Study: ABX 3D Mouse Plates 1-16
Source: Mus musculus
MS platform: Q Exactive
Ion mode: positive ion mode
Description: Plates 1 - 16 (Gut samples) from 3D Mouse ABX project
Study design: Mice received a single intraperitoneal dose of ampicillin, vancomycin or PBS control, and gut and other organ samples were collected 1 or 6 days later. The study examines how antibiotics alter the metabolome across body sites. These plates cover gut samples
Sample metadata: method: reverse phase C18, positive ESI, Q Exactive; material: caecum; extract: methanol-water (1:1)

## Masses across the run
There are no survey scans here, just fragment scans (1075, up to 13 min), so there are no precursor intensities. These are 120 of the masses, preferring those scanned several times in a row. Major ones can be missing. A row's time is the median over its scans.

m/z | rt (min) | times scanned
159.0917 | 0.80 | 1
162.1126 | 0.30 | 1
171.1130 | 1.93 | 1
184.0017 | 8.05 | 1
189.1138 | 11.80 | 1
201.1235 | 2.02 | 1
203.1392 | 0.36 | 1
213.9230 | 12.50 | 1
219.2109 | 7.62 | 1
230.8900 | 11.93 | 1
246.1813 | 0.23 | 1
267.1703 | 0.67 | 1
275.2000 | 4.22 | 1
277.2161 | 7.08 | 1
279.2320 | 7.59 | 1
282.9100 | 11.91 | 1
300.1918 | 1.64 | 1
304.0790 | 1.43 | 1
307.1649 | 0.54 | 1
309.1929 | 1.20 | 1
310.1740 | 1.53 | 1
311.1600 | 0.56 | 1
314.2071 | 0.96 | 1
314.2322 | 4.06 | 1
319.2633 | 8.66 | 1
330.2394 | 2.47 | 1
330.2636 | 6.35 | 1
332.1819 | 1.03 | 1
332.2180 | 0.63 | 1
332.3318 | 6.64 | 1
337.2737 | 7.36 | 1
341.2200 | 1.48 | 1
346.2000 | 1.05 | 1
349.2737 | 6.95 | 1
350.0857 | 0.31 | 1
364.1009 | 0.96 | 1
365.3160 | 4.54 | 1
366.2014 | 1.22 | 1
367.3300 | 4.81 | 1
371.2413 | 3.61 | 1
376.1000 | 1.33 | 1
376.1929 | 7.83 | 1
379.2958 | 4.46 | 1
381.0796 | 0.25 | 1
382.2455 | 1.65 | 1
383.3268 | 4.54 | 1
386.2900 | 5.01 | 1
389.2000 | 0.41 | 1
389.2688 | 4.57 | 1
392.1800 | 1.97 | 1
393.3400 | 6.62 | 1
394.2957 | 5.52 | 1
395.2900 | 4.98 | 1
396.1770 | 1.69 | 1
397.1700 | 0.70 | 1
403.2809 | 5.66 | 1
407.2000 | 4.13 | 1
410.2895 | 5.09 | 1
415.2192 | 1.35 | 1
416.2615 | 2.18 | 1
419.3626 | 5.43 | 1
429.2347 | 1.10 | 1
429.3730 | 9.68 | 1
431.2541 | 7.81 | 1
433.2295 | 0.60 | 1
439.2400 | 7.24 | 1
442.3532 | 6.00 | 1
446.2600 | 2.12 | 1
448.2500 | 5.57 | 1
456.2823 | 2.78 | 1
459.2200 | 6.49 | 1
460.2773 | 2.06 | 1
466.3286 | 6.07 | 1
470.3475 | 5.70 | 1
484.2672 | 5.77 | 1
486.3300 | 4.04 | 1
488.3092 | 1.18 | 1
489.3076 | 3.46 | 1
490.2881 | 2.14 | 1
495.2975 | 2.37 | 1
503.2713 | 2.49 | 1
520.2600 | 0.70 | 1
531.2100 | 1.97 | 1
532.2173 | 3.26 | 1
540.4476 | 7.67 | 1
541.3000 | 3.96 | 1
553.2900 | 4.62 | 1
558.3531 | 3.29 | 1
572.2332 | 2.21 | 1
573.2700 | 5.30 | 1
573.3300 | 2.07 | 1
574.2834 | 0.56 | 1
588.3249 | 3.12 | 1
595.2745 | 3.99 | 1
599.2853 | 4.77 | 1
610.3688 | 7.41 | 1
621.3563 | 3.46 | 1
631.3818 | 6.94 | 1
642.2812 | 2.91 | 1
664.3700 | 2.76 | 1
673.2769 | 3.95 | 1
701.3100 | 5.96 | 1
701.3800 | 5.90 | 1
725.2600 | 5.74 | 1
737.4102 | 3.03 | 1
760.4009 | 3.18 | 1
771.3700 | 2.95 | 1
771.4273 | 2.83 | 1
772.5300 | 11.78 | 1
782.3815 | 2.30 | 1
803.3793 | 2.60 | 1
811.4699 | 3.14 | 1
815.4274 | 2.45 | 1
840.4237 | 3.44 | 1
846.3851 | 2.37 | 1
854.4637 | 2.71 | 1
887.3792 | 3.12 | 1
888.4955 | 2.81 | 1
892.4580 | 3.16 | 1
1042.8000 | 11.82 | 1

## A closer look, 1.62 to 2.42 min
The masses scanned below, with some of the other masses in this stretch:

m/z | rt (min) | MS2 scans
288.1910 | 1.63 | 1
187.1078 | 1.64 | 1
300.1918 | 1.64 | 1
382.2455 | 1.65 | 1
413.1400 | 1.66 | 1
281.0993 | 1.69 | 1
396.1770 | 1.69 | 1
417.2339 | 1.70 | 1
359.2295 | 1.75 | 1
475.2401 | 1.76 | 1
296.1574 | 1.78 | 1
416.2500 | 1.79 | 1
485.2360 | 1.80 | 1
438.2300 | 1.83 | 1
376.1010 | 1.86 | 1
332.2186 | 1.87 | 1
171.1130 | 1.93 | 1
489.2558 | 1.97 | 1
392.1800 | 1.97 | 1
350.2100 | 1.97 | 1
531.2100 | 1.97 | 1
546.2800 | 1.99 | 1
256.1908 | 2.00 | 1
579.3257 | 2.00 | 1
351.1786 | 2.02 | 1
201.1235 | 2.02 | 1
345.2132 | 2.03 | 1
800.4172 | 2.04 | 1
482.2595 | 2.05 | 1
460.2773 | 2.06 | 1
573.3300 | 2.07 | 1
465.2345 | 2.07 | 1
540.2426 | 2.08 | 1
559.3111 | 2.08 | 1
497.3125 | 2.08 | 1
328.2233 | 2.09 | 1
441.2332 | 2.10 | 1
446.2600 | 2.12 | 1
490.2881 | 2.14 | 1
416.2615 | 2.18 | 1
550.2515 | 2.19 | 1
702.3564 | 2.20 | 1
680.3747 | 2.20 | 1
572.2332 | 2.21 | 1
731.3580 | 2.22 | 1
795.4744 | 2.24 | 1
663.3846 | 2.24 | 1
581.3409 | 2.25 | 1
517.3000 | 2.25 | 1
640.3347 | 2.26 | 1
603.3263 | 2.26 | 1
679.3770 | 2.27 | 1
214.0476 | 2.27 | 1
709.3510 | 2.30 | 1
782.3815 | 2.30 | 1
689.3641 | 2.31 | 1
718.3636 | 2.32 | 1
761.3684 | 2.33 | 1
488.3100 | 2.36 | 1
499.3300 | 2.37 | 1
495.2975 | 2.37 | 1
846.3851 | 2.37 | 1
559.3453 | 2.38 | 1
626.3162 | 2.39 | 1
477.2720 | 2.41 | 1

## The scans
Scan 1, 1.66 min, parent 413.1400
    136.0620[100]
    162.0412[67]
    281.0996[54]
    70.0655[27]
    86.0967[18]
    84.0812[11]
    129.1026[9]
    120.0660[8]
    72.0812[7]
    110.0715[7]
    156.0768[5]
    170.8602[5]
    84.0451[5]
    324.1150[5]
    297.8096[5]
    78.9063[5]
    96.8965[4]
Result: [M+H]+ of C15H20N6O8, probably N6-Threonylcarbamoyladenosine, CC(O)C(NC(=O)Nc1ncnc2c1ncn2C1OC(CO)C(O)C1O)C(=O)O. Estimated probability 0.73. Likely class: Purine nucleosides.
Peak assignments: 70.0655 = C4H8N+; 72.0812 = C4H10N+; 84.0451 = C4H6NO+; 84.0812 = C5H10N+; 86.0967 = C5H12N+; 110.0715 = C5H8N3+; 120.0660 = C4H10NO3+ from *NC(C(=O)O)C(C)O; 136.0620 = C5H6N5+ protonated adenine; 156.0768 = C6H10N3O2+; 162.0412 = C6H4N5O+; 281.0996 = C10H13N6O4+ from *n1cnc2c(NC(=O)NC(C(=O)O)C(C)O)ncnc21; 324.1150 = C9H18N5O8+
Possible structures for C15H20N6O8 [M+H]+ (probability): N6-Threonylcarbamoyladenosine, CC(O)C(NC(=O)Nc1ncnc2c1ncn2C1OC(CO)C(O)C1O)C(=O)O: 0.73; not listed: 0.27

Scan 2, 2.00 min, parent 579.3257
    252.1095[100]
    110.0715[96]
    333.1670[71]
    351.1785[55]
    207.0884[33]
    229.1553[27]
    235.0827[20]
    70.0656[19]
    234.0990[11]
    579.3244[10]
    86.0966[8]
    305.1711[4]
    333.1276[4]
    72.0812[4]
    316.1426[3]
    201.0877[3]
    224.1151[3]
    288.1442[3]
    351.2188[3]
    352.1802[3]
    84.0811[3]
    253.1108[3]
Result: Likely formula C26H42N8O7 ([M+H]+, ion C26H43N8O7+). Estimated probability 0.99.
Peak assignments: 70.0656 = C4H8N+; 86.0966 = C5H12N+; 110.0715 = C5H8N3+; 207.0884 = C9H11N4O2+; 229.1553 = C11H21N2O3+; 234.0990 = C10H12N5O2+; 252.1095 = C10H14N5O3+; 305.1711 = C13H25N2O6+; 351.1785 = C15H23N6O4+; 579.3244 = C26H43N8O7+ (precursor)

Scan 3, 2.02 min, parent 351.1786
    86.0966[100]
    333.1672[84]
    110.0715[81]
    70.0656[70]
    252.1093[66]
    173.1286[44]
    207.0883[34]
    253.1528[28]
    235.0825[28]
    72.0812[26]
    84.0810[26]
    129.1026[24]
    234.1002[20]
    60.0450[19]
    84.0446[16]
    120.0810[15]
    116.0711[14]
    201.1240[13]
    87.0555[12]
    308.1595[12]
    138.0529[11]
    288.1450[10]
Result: Fragments with one fitting formula: 120.0810 C8H10N+, 116.0711 C5H10NO2+, 110.0715 C5H8N3+, 87.0555 C3H7N2O+, 86.0966 C5H12N+, 84.0810 C5H10N+, 84.0446 C4H6NO+, 72.0812 C4H10N+, 70.0656 C4H8N+, 60.0450 C2H6NO+. Candidate ion formulas, none certain: C15H23N6O4+, score 0.40. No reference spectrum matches.

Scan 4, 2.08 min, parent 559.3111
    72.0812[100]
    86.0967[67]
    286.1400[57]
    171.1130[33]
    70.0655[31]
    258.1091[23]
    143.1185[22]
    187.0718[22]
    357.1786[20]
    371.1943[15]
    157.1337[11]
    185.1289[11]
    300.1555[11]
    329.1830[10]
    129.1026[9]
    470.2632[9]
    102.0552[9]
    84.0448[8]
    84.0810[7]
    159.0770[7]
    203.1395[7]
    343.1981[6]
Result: Likely formula C24H42N6O9 ([M+H]+, ion C24H43N6O9+). Estimated probability 0.90.
Peak assignments: 70.0655 = C4H8N+; 72.0812 = C4H10N+; 84.0448 = C4H6NO+; 84.0810 = C5H10N+; 86.0967 = C5H12N+; 102.0552 = C4H8NO2+; 143.1185 = C7H15N2O+; 157.1337 = C8H17N2O+; 159.0770 = C6H11N2O3+; 171.1130 = C8H15N2O2+; 185.1289 = C9H17N2O2+; 187.0718 = C7H11N2O4+; 203.1395 = C9H19N2O3+; 258.1091 = C10H16N3O5+; 286.1400 = C12H20N3O5+; 300.1555 = C13H22N3O5+; 329.1830 = C14H25N4O5+; 357.1786 = C15H25N4O6+; 371.1943 = C16H27N4O6+

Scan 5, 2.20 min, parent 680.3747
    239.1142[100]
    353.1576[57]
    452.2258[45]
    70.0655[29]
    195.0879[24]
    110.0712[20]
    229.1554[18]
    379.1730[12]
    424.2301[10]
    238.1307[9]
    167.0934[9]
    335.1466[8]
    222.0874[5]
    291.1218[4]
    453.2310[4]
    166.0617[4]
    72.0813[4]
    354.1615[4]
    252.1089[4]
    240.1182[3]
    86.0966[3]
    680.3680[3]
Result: Likely formula C30H49N9O9 ([M+H]+, ion C30H50N9O9+). Estimated probability 0.84.
Peak assignments: 70.0655 = C4H8N+; 72.0813 = C4H10N+; 110.0712 = C5H8N3+; 166.0617 = C7H8N3O2+; 167.0934 = C7H11N4O+; 195.0879 = C8H11N4O2+; 222.0874 = C10H12N3O3+; 229.1554 = C11H21N2O3+; 238.1307 = C10H16N5O2+; 239.1142 = C10H15N4O3+; 452.2258 = C19H30N7O6+; 680.3680 = C30H50N9O9+ (precursor)

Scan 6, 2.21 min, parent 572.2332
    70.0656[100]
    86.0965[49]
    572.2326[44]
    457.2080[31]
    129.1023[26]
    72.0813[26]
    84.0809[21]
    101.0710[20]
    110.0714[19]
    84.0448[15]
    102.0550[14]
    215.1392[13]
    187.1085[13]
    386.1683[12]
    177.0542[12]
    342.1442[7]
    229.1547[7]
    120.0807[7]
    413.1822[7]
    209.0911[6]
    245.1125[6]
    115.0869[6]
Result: Best ion formula, uncertain: C25H35N5NaO9+. Estimated probability 0.66.
Peak assignments: 70.0656 = C4H8N+; 72.0813 = C4H10N+; 84.0448 = C4H6NO+; 84.0809 = C5H10N+; 86.0965 = C5H12N+; 101.0710 = C4H9N2O+; 102.0550 = C4H8NO2+; 110.0714 = C5H8N3+; 115.0869 = C5H11N2O+; 120.0807 = C8H10N+; 177.0542 = C10H9O3+; 187.1085 = C8H15N2O3+; 215.1392 = C10H19N2O3+; 229.1547 = C11H21N2O3+; 572.2326 = C25H35N5NaO9+ (precursor)

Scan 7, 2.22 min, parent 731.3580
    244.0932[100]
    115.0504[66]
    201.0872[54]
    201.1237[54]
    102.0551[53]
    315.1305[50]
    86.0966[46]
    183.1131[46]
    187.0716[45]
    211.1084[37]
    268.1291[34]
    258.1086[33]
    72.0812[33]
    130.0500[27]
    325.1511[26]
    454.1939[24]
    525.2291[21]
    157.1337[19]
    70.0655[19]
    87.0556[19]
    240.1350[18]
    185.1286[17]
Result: Likely formula C30H50N8O13 ([M+H]+, ion C30H51N8O13+). Estimated probability 0.84. Likely class: Polypeptides.
Peak assignments: 70.0655 = C4H8N+; 72.0812 = C4H10N+; 86.0966 = C5H12N+; 87.0556 = C3H7N2O+; 102.0551 = C4H8NO2+; 115.0504 = C4H7N2O2+; 130.0500 = C5H8NO3+; 157.1337 = C8H17N2O+; 183.1131 = C9H15N2O2+; 185.1286 = C9H17N2O2+; 187.0716 = C7H11N2O4+; 201.0872 = C8H13N2O4+; 201.1237 = C9H17N2O3+; 211.1084 = C10H15N2O3+; 240.1350 = C11H18N3O3+; 244.0932 = C9H14N3O5+; 258.1086 = C10H16N3O5+; 268.1291 = C12H18N3O4+

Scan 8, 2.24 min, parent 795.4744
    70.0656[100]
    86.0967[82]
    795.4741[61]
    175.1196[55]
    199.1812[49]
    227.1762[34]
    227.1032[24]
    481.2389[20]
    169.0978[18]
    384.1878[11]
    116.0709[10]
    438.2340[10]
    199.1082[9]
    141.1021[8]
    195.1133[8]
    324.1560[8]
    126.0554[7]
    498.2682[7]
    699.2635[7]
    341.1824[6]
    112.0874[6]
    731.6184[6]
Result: Best ion formula, uncertain: C36H63N10O10+. This ion alone may not settle the call. Estimated probability 0.52.
Peak assignments: 70.0656 = C4H8N+; 86.0967 = C5H12N+; 112.0874 = C5H10N3+; 116.0709 = C5H10NO2+; 126.0554 = C6H8NO2+; 141.1021 = C7H13N2O+; 169.0978 = C8H13N2O2+; 175.1196 = C6H15N4O2+; 195.1133 = C10H15N2O2+; 199.1082 = C9H15N2O3+; 199.1812 = C11H23N2O+; 227.1032 = C10H15N2O4+; 227.1762 = C12H23N2O2+; 498.2682 = C21H36N7O7+; 795.4741 = C36H63N10O10+ (precursor)

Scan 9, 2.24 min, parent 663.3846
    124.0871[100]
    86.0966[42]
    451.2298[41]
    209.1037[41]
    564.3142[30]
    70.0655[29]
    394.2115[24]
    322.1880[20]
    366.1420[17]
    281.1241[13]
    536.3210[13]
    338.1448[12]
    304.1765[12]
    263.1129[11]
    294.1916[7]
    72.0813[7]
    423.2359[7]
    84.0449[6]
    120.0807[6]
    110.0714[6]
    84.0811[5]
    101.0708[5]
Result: Fragments with one fitting formula: 124.0871 C6H10N3+, 120.0807 C8H10N+, 110.0714 C5H8N3+, 101.0708 C4H9N2O+, 86.0966 C5H12N+, 84.0811 C5H10N+, 84.0449 C4H6NO+, 72.0813 C4H10N+, 70.0655 C4H8N+. No formula scored well. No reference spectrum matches.

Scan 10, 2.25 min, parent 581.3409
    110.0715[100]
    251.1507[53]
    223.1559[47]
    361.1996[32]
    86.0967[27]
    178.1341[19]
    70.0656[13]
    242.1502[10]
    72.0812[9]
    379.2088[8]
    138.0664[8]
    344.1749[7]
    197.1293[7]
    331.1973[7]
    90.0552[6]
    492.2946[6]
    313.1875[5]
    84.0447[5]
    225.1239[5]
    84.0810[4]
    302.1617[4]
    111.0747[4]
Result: Likely formula C26H44N8O7 ([M+H]+, ion C26H45N8O7+). Estimated probability 0.94. Likely class: Polypeptides.
Peak assignments: 70.0656 = C4H8N+; 72.0812 = C4H10N+; 84.0447 = C4H6NO+; 84.0810 = C5H10N+; 86.0967 = C5H12N+; 90.0552 = C3H8NO2+; 110.0715 = C5H8N3+; 138.0664 = C6H8N3O+; 178.1341 = C10H16N3+; 197.1293 = C10H17N2O2+; 223.1559 = C11H19N4O+; 225.1239 = C11H17N2O3+; 242.1502 = C11H20N3O3+; 251.1507 = C12H19N4O2+; 313.1875 = C14H25N4O4+; 331.1973 = C14H27N4O5+; 361.1996 = C17H25N6O3+; 379.2088 = C17H27N6O4+; 492.2946 = C23H38N7O5+
Possible structures for C26H44N8O7 [M+H]+ (probability): CC(C)CC(NC(=O)C(N)Cc1cnc[nH]1)C(=O)NC(CCC(N)=O)C(=O)NC(CC(C)C)C(=O)NC(C)C(=O)O (in silico): 0.08; CC(C)CC(N)C(=O)NC(Cc1cnc[nH]1)C(=O)NC(CCC(N)=O)C(=O)NC(CC(C)C)C(=O)NC(C)C(=O)O (in silico): 0.04; not listed: 0.88

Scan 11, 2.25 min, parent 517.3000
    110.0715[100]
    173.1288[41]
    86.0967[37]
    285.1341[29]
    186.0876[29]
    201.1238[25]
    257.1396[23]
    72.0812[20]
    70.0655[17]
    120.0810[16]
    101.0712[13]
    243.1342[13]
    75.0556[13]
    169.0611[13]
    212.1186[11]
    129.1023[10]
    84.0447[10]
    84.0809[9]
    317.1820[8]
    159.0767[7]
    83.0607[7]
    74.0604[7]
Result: Likely formula C22H40N6O8 ([M+H]+, ion C22H41N6O8+). Estimated probability 0.82.
Peak assignments: 70.0655 = C4H8N+; 72.0812 = C4H10N+; 74.0604 = C3H8NO+; 75.0556 = C2H7N2O+; 83.0607 = C4H7N2+; 84.0447 = C4H6NO+; 84.0809 = C5H10N+; 86.0967 = C5H12N+; 101.0712 = C4H9N2O+; 110.0715 = C5H8N3+; 120.0810 = C8H10N+; 159.0767 = C6H11N2O3+; 169.0611 = C7H9N2O3+; 173.1288 = C8H17N2O2+; 186.0876 = C7H12N3O3+; 201.1238 = C9H17N2O3+; 212.1186 = C13H14N3+; 243.1342 = C11H19N2O4+; 285.1341 = C14H21O6+; 317.1820 = C13H25N4O5+

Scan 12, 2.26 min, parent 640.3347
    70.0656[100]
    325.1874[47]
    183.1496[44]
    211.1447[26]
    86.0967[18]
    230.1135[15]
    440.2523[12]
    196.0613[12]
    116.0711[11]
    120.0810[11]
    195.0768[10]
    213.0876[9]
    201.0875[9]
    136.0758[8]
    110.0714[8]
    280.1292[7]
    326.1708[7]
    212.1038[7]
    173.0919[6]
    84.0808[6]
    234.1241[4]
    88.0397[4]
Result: Fragments with one fitting formula: 173.0919 C7H13N2O3+, 136.0758 C8H10NO+, 120.0810 C8H10N+, 116.0711 C5H10NO2+, 110.0714 C5H8N3+, 86.0967 C5H12N+, 84.0808 C5H10N+, 70.0656 C4H8N+. No formula scored well. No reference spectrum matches.

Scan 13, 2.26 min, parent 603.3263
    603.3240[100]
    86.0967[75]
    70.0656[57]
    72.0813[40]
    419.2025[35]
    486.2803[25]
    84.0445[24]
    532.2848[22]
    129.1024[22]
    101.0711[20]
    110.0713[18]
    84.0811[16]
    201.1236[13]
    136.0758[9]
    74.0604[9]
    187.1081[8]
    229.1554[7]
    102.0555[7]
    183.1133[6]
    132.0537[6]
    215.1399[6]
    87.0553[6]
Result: Fragments with one fitting formula: 136.0758 C8H10NO+, 110.0713 C5H8N3+, 102.0555 C4H8NO2+, 101.0711 C4H9N2O+, 87.0553 C3H7N2O+, 86.0967 C5H12N+, 84.0811 C5H10N+, 84.0445 C4H6NO+, 74.0604 C3H8NO+, 72.0813 C4H10N+, 70.0656 C4H8N+. No formula scored well. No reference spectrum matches.

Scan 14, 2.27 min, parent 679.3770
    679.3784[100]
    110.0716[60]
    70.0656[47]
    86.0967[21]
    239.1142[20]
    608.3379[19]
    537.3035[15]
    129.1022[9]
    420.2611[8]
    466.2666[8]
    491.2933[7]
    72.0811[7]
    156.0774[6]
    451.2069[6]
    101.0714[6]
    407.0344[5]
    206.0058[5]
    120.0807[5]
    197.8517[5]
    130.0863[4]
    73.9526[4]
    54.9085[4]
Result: Fragments with one fitting formula: 130.0863 C6H12NO2+, 120.0807 C8H10N+, 110.0716 C5H8N3+, 101.0714 C4H9N2O+, 86.0967 C5H12N+, 72.0811 C4H10N+, 70.0656 C4H8N+. No formula scored well. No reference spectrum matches.

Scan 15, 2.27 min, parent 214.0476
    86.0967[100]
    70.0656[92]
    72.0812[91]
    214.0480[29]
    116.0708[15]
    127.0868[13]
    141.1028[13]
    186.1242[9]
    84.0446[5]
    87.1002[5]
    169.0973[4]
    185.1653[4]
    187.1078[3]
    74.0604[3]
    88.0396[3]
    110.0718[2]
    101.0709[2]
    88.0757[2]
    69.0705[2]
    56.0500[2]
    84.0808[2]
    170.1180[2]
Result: Best ion formula, uncertain: C10H9NNaO3+. The call may need more than this one scan. Much of the strong signal is not assigned to this ion.

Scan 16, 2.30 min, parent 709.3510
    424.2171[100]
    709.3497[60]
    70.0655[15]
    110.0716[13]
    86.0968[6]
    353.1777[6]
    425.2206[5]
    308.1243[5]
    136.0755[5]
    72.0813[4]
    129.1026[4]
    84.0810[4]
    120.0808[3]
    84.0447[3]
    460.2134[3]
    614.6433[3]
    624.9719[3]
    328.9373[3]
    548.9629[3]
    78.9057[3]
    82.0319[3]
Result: Fragments with one fitting formula: 110.0716 C5H8N3+, 86.0968 C5H12N+, 70.0655 C4H8N+. No formula scored well. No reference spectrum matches.

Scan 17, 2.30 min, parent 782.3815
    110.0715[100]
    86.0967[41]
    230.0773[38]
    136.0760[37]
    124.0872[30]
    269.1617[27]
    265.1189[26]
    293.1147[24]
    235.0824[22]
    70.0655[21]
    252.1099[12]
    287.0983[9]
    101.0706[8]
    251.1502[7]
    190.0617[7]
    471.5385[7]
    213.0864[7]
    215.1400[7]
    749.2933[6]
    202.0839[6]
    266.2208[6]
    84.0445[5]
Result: Likely formula C32H51N11O12 ([M+H]+, ion C32H52N11O12+). A better scan would help confirm this. Estimated probability 0.77.
Peak assignments: 70.0655 = C4H8N+; 84.0445 = C4H6NO+; 86.0967 = C5H12N+; 101.0706 = C4H9N2O+; 110.0715 = C5H8N3+; 124.0872 = C6H10N3+; 136.0760 = C8H10NO+; 190.0617 = C9H8N3O2+; 202.0839 = C8H8N7+; 215.1400 = C10H19N2O3+; 230.0773 = C8H12N3O5+; 252.1099 = C10H14N5O3+; 265.1189 = C13H17N2O4+; 269.1617 = C12H21N4O3+

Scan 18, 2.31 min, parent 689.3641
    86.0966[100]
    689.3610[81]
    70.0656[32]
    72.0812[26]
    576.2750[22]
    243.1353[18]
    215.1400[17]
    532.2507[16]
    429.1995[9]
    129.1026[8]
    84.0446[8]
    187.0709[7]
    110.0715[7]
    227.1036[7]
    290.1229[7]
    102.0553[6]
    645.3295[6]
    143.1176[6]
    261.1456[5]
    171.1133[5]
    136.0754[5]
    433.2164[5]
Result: Fragments with one fitting formula: 110.0715 C5H8N3+, 102.0553 C4H8NO2+, 86.0966 C5H12N+, 84.0446 C4H6NO+, 72.0812 C4H10N+, 70.0656 C4H8N+. Candidate ion formulas, none certain: C36H53N2O11+, score 0.11. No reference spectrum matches.

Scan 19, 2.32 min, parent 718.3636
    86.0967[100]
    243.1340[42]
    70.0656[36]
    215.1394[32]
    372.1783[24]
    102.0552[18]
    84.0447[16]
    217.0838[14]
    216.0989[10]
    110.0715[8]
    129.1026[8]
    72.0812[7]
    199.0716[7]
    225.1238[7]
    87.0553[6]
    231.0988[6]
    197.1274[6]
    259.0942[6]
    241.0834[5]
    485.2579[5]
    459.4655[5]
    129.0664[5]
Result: Best ion formula, uncertain: C30H52N7O13+. Estimated probability 0.65.
Peak assignments: 70.0656 = C4H8N+; 72.0812 = C4H10N+; 84.0447 = C4H6NO+; 86.0967 = C5H12N+; 87.0553 = C3H7N2O+; 102.0552 = C4H8NO2+; 110.0715 = C5H8N3+; 129.0664 = C5H9N2O2+; 199.0716 = C8H11N2O4+; 215.1394 = C10H19N2O3+; 217.0838 = C9H9N6O+; 225.1238 = C11H17N2O3+; 243.1340 = C11H19N2O4+; 259.0942 = C11H11N6O2+; 485.2579 = C17H37N6O10+

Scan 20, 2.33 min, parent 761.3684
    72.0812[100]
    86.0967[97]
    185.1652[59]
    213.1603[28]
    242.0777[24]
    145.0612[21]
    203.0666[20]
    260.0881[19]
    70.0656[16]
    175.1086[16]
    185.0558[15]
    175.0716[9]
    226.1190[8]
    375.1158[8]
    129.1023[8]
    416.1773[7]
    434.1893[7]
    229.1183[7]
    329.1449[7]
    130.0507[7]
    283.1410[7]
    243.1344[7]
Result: Likely formula C31H52N8O14 ([M+H]+, ion C31H53N8O14+). Estimated probability 0.92. Likely class: Polypeptides.
Peak assignments: 70.0656 = C4H8N+; 72.0812 = C4H10N+; 86.0967 = C5H12N+; 130.0507 = C5H8NO3+; 145.0612 = C5H9N2O3+; 175.0716 = C6H11N2O4+; 175.1086 = C7H15N2O3+; 185.0558 = C7H9N2O4+; 185.1652 = C10H21N2O+; 203.0666 = C7H11N2O5+; 213.1603 = C11H21N2O2+; 226.1190 = C10H16N3O3+; 229.1183 = C10H17N2O4+; 242.0777 = C9H12N3O5+; 243.1344 = C11H19N2O4+; 260.0881 = C9H14N3O6+

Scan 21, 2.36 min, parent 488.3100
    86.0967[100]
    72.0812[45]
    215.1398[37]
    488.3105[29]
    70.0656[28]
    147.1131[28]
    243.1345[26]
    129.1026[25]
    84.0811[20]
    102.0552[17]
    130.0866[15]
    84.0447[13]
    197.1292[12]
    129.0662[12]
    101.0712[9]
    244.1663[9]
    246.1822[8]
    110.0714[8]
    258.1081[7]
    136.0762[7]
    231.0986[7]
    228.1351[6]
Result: Likely formula C22H41N5O7 ([M+H]+, ion C22H42N5O7+). Estimated probability 0.87. Likely class: Polypeptides.
Peak assignments: 70.0656 = C4H8N+; 72.0812 = C4H10N+; 84.0447 = C4H6NO+; 84.0811 = C5H10N+; 86.0967 = C5H12N+; 101.0712 = C4H9N2O+; 102.0552 = C4H8NO2+; 110.0714 = C5H8N3+; 129.0662 = C5H9N2O2+; 130.0866 = C6H12NO2+; 136.0762 = C8H10NO+; 147.1131 = C6H15N2O2+; 197.1292 = C10H17N2O2+; 215.1398 = C10H19N2O3+; 228.1351 = C10H18N3O3+; 231.0986 = C9H15N2O5+; 243.1345 = C11H19N2O4+; 244.1663 = C11H22N3O3+; 246.1822 = C11H24N3O3+; 258.1081 = C10H16N3O5+; 488.3105 = C22H42N5O7+ (precursor)
Possible structures for C22H41N5O7 [M+H]+ (probability): CC(C)CC(NC(=O)C(N)CCC(=O)O)C(=O)NC(C(=O)NC(CCCCN)C(=O)O)C(C)C (in silico): 0.05; CCC(C)C(NC(=O)C(N)CCC(=O)O)C(=O)NC(C(=O)NC(CCCCN)C(=O)O)C(C)C (in silico): 0.03; CC(C)CC(N)C(=O)NC(CCC(=O)O)C(=O)NC(C(=O)NC(CCCCN)C(=O)O)C(C)C (in silico): 0.03; not listed: 0.89

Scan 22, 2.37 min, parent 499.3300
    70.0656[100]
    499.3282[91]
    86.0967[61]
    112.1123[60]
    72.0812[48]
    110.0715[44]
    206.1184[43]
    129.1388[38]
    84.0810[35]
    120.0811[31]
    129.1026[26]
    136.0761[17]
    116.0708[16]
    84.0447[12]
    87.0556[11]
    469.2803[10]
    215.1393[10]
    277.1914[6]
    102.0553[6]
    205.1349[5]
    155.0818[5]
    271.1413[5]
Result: Best ion formula, uncertain: C28H43N4O4+. Estimated probability 0.59.
Peak assignments: 70.0656 = C4H8N+; 72.0812 = C4H10N+; 84.0447 = C4H6NO+; 84.0810 = C5H10N+; 86.0967 = C5H12N+; 87.0556 = C3H7N2O+; 102.0553 = C4H8NO2+; 110.0715 = C5H8N3+; 112.1123 = C7H14N+; 116.0708 = C5H10NO2+; 120.0811 = C8H10N+; 129.1388 = C7H17N2+; 136.0761 = C8H10NO+; 155.0818 = C7H11N2O2+; 205.1349 = C12H17N2O+; 206.1184 = C12H16NO2+; 215.1393 = C10H19N2O3+; 271.1413 = C11H19N4O4+; 277.1914 = C16H25N2O2+; 469.2803 = C26H37N4O4+; 499.3282 = C28H43N4O4+ (precursor)
Possible structures for C28H42N4O4 [M+H]+ (probability): O=C(CCc1ccccc1O)NCCCNCCCCNCCCNC(=O)CCc1ccccc1O: 0.11; NCCCN(CCCCN(CCCN)C(=O)CCc1ccc(O)cc1)C(=O)CCc1ccc(O)cc1 (in silico): 0.05; NCCCNCCCCN(CCCNC(=O)CCc1ccc(O)cc1)C(=O)CCc1ccc(O)cc1 (in silico): 0.03; not listed: 0.81

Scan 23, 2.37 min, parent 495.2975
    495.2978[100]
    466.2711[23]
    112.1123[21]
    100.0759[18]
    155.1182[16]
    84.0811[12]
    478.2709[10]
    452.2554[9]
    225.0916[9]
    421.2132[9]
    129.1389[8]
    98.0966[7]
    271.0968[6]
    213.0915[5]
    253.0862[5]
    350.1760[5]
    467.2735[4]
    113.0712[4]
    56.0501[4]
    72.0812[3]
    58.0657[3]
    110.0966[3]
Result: Likely formula C28H38N4O4 ([M+H]+, ion C28H39N4O4+). Estimated probability 0.99. Likely class: Macrolactams.
Peak assignments: 56.0501 = C3H6N+; 58.0657 = C3H8N+; 72.0812 = C4H10N+; 84.0811 = C5H10N+; 98.0966 = C6H12N+; 100.0759 = C5H10NO+; 110.0966 = C7H12N+; 112.1123 = C7H14N+; 113.0712 = C5H9N2O+; 129.1389 = C7H17N2+; 155.1182 = C8H15N2O+; 213.0915 = C14H13O2+; 225.0916 = C15H13O2+; 253.0862 = C16H13O3+; 271.0968 = C16H15O4+; 350.1760 = C22H24NO3+; 421.2132 = C25H29N2O4+; 452.2554 = C26H34N3O4+; 466.2711 = C27H36N3O4+; 478.2709 = C28H36N3O4+; 495.2978 = C28H39N4O4+ (precursor)
Possible structures for C28H38N4O4 [M+H]+ (probability): O=C1CC2NCCCNCCCCN(CCCN1)C(=O)CCc1ccc(O)c(c1)Oc1ccc2cc1 (in silico): 0.18; not listed: 0.82

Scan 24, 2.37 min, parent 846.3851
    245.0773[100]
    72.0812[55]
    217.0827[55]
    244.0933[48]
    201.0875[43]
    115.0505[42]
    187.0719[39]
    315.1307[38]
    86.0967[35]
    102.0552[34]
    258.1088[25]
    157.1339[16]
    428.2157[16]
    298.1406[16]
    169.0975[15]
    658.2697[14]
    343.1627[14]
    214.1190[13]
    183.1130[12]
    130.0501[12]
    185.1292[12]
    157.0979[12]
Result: Likely formula C34H55N9O16 ([M+H]+, ion C34H56N9O16+). Estimated probability 0.94. Likely class: Polypeptides.
Peak assignments: 72.0812 = C4H10N+; 86.0967 = C5H12N+; 102.0552 = C4H8NO2+; 115.0505 = C4H7N2O2+; 130.0501 = C5H8NO3+; 157.0979 = C7H13N2O2+; 157.1339 = C8H17N2O+; 169.0975 = C8H13N2O2+; 183.1130 = C9H15N2O2+; 185.1292 = C9H17N2O2+; 187.0719 = C7H11N2O4+; 201.0875 = C8H13N2O4+; 214.1190 = C9H16N3O3+; 244.0933 = C9H14N3O5+; 245.0773 = C9H13N2O6+; 258.1088 = C10H16N3O5+

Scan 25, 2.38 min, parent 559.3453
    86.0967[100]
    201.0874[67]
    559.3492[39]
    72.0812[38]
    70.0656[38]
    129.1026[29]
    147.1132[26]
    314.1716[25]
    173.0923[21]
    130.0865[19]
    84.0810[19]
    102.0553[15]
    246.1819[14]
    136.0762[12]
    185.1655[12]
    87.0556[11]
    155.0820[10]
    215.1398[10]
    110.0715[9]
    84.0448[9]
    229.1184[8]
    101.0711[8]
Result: Likely formula C25H46N6O8 ([M+H]+, ion C25H47N6O8+). Estimated probability 0.98. Likely class: Carboxylic acids and derivatives.
Peak assignments: 70.0656 = C4H8N+; 72.0812 = C4H10N+; 84.0448 = C4H6NO+; 84.0810 = C5H10N+; 86.0967 = C5H12N+; 87.0556 = C3H7N2O+; 101.0711 = C4H9N2O+; 102.0553 = C4H8NO2+; 110.0715 = C5H8N3+; 130.0865 = C6H12NO2+; 136.0762 = C8H10NO+; 147.1132 = C6H15N2O2+; 155.0820 = C7H11N2O2+; 173.0923 = C7H13N2O3+; 185.1655 = C10H21N2O+; 201.0874 = C8H13N2O4+; 215.1398 = C10H19N2O3+; 229.1184 = C10H17N2O4+; 246.1819 = C11H24N3O3+; 314.1716 = C14H24N3O5+; 559.3492 = C25H47N6O8+ (precursor)

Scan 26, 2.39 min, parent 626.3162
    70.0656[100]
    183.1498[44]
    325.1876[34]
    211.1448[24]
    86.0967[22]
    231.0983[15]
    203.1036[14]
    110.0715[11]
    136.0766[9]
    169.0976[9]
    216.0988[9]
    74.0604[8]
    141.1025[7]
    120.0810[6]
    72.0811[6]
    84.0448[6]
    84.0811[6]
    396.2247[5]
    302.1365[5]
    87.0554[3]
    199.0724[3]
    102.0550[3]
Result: Fragments with one fitting formula: 169.0976 C8H13N2O2+, 141.1025 C7H13N2O+, 136.0766 C8H10NO+, 120.0810 C8H10N+, 110.0715 C5H8N3+, 86.0967 C5H12N+, 84.0811 C5H10N+, 84.0448 C4H6NO+, 74.0604 C3H8NO+, 72.0811 C4H10N+, 70.0656 C4H8N+. No formula scored well. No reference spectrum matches.

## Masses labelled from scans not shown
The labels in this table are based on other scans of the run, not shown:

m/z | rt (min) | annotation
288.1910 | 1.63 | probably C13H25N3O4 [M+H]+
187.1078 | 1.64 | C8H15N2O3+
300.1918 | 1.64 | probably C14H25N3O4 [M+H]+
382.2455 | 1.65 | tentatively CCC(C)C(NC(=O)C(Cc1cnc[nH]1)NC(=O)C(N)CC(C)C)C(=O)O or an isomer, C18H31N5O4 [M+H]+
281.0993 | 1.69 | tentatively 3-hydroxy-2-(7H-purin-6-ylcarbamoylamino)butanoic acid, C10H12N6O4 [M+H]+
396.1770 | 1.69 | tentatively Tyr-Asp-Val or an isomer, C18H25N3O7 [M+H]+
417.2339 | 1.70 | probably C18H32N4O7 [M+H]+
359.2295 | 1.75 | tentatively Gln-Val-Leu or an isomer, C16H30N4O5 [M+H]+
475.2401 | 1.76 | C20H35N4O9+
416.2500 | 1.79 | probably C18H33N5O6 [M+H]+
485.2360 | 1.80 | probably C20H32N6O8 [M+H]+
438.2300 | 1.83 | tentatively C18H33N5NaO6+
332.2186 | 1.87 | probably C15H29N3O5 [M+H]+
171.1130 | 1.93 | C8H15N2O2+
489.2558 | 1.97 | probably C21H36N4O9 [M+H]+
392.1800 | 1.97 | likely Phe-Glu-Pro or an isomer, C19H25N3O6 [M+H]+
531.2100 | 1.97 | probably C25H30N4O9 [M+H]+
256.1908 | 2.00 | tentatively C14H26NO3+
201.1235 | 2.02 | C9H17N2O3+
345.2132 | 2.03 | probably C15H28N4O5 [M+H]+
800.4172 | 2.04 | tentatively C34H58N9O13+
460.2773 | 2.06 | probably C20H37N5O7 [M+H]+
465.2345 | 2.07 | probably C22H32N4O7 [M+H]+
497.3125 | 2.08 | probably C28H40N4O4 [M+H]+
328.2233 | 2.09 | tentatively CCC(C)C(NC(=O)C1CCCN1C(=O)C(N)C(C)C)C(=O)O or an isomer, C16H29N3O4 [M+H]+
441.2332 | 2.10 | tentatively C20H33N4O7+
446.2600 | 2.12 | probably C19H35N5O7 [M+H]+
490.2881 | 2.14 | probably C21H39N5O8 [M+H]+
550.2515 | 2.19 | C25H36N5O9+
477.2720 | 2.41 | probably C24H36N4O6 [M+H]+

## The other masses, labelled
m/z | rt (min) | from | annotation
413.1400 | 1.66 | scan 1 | likely N6-Threonylcarbamoyladenosine, C15H20N6O8 [M+H]+
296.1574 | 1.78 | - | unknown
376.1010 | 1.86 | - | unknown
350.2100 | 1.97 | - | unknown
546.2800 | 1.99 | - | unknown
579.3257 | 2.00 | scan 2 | probably C26H42N8O7 [M+H]+
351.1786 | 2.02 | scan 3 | unknown
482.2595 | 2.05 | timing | probably [M+Na]+ of the molecule that gives 460.2773 (C20H37N5O7)
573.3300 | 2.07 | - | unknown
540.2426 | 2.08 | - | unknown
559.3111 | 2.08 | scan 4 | probably C24H42N6O9 [M+H]+
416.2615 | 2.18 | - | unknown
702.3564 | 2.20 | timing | probably [M+Na]+ of the molecule that gives 680.3747 (C30H49N9O9)
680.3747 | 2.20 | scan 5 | probably C30H49N9O9 [M+H]+
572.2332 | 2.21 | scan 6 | tentatively C25H35N5NaO9+
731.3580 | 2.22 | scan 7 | probably C30H50N8O13 [M+H]+
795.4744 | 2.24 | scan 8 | tentatively C36H63N10O10+
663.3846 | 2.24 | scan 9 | unknown
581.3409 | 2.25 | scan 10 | probably C26H44N8O7 [M+H]+
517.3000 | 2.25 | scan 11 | probably C22H40N6O8 [M+H]+
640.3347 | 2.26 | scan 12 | unknown
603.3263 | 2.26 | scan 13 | unknown
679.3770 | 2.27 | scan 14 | unknown
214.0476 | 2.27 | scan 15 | tentatively C10H9NNaO3+ (the spectrum may be mixed)
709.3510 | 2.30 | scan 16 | unknown
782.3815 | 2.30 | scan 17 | probably C32H51N11O12 [M+H]+
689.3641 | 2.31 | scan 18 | unknown
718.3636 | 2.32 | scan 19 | tentatively C30H52N7O13+
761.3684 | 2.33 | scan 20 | probably C31H52N8O14 [M+H]+
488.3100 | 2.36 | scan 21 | probably C22H41N5O7 [M+H]+
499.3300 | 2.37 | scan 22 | tentatively C28H43N4O4+
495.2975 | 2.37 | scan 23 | probably C28H38N4O4 [M+H]+
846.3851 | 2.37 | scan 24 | probably C34H55N9O16 [M+H]+
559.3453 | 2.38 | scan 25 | probably C25H46N6O8 [M+H]+
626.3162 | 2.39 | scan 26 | unknown

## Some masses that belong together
- At 2.06 min, 2 masses probably come from one molecule, C20H37N5O7: 460.2773 [M+H]+ and 482.2595 [M+Na]+.
- At 2.20 min, 2 masses probably come from one molecule, C30H49N9O9: 680.3747 [M+H]+ and 702.3564 [M+Na]+.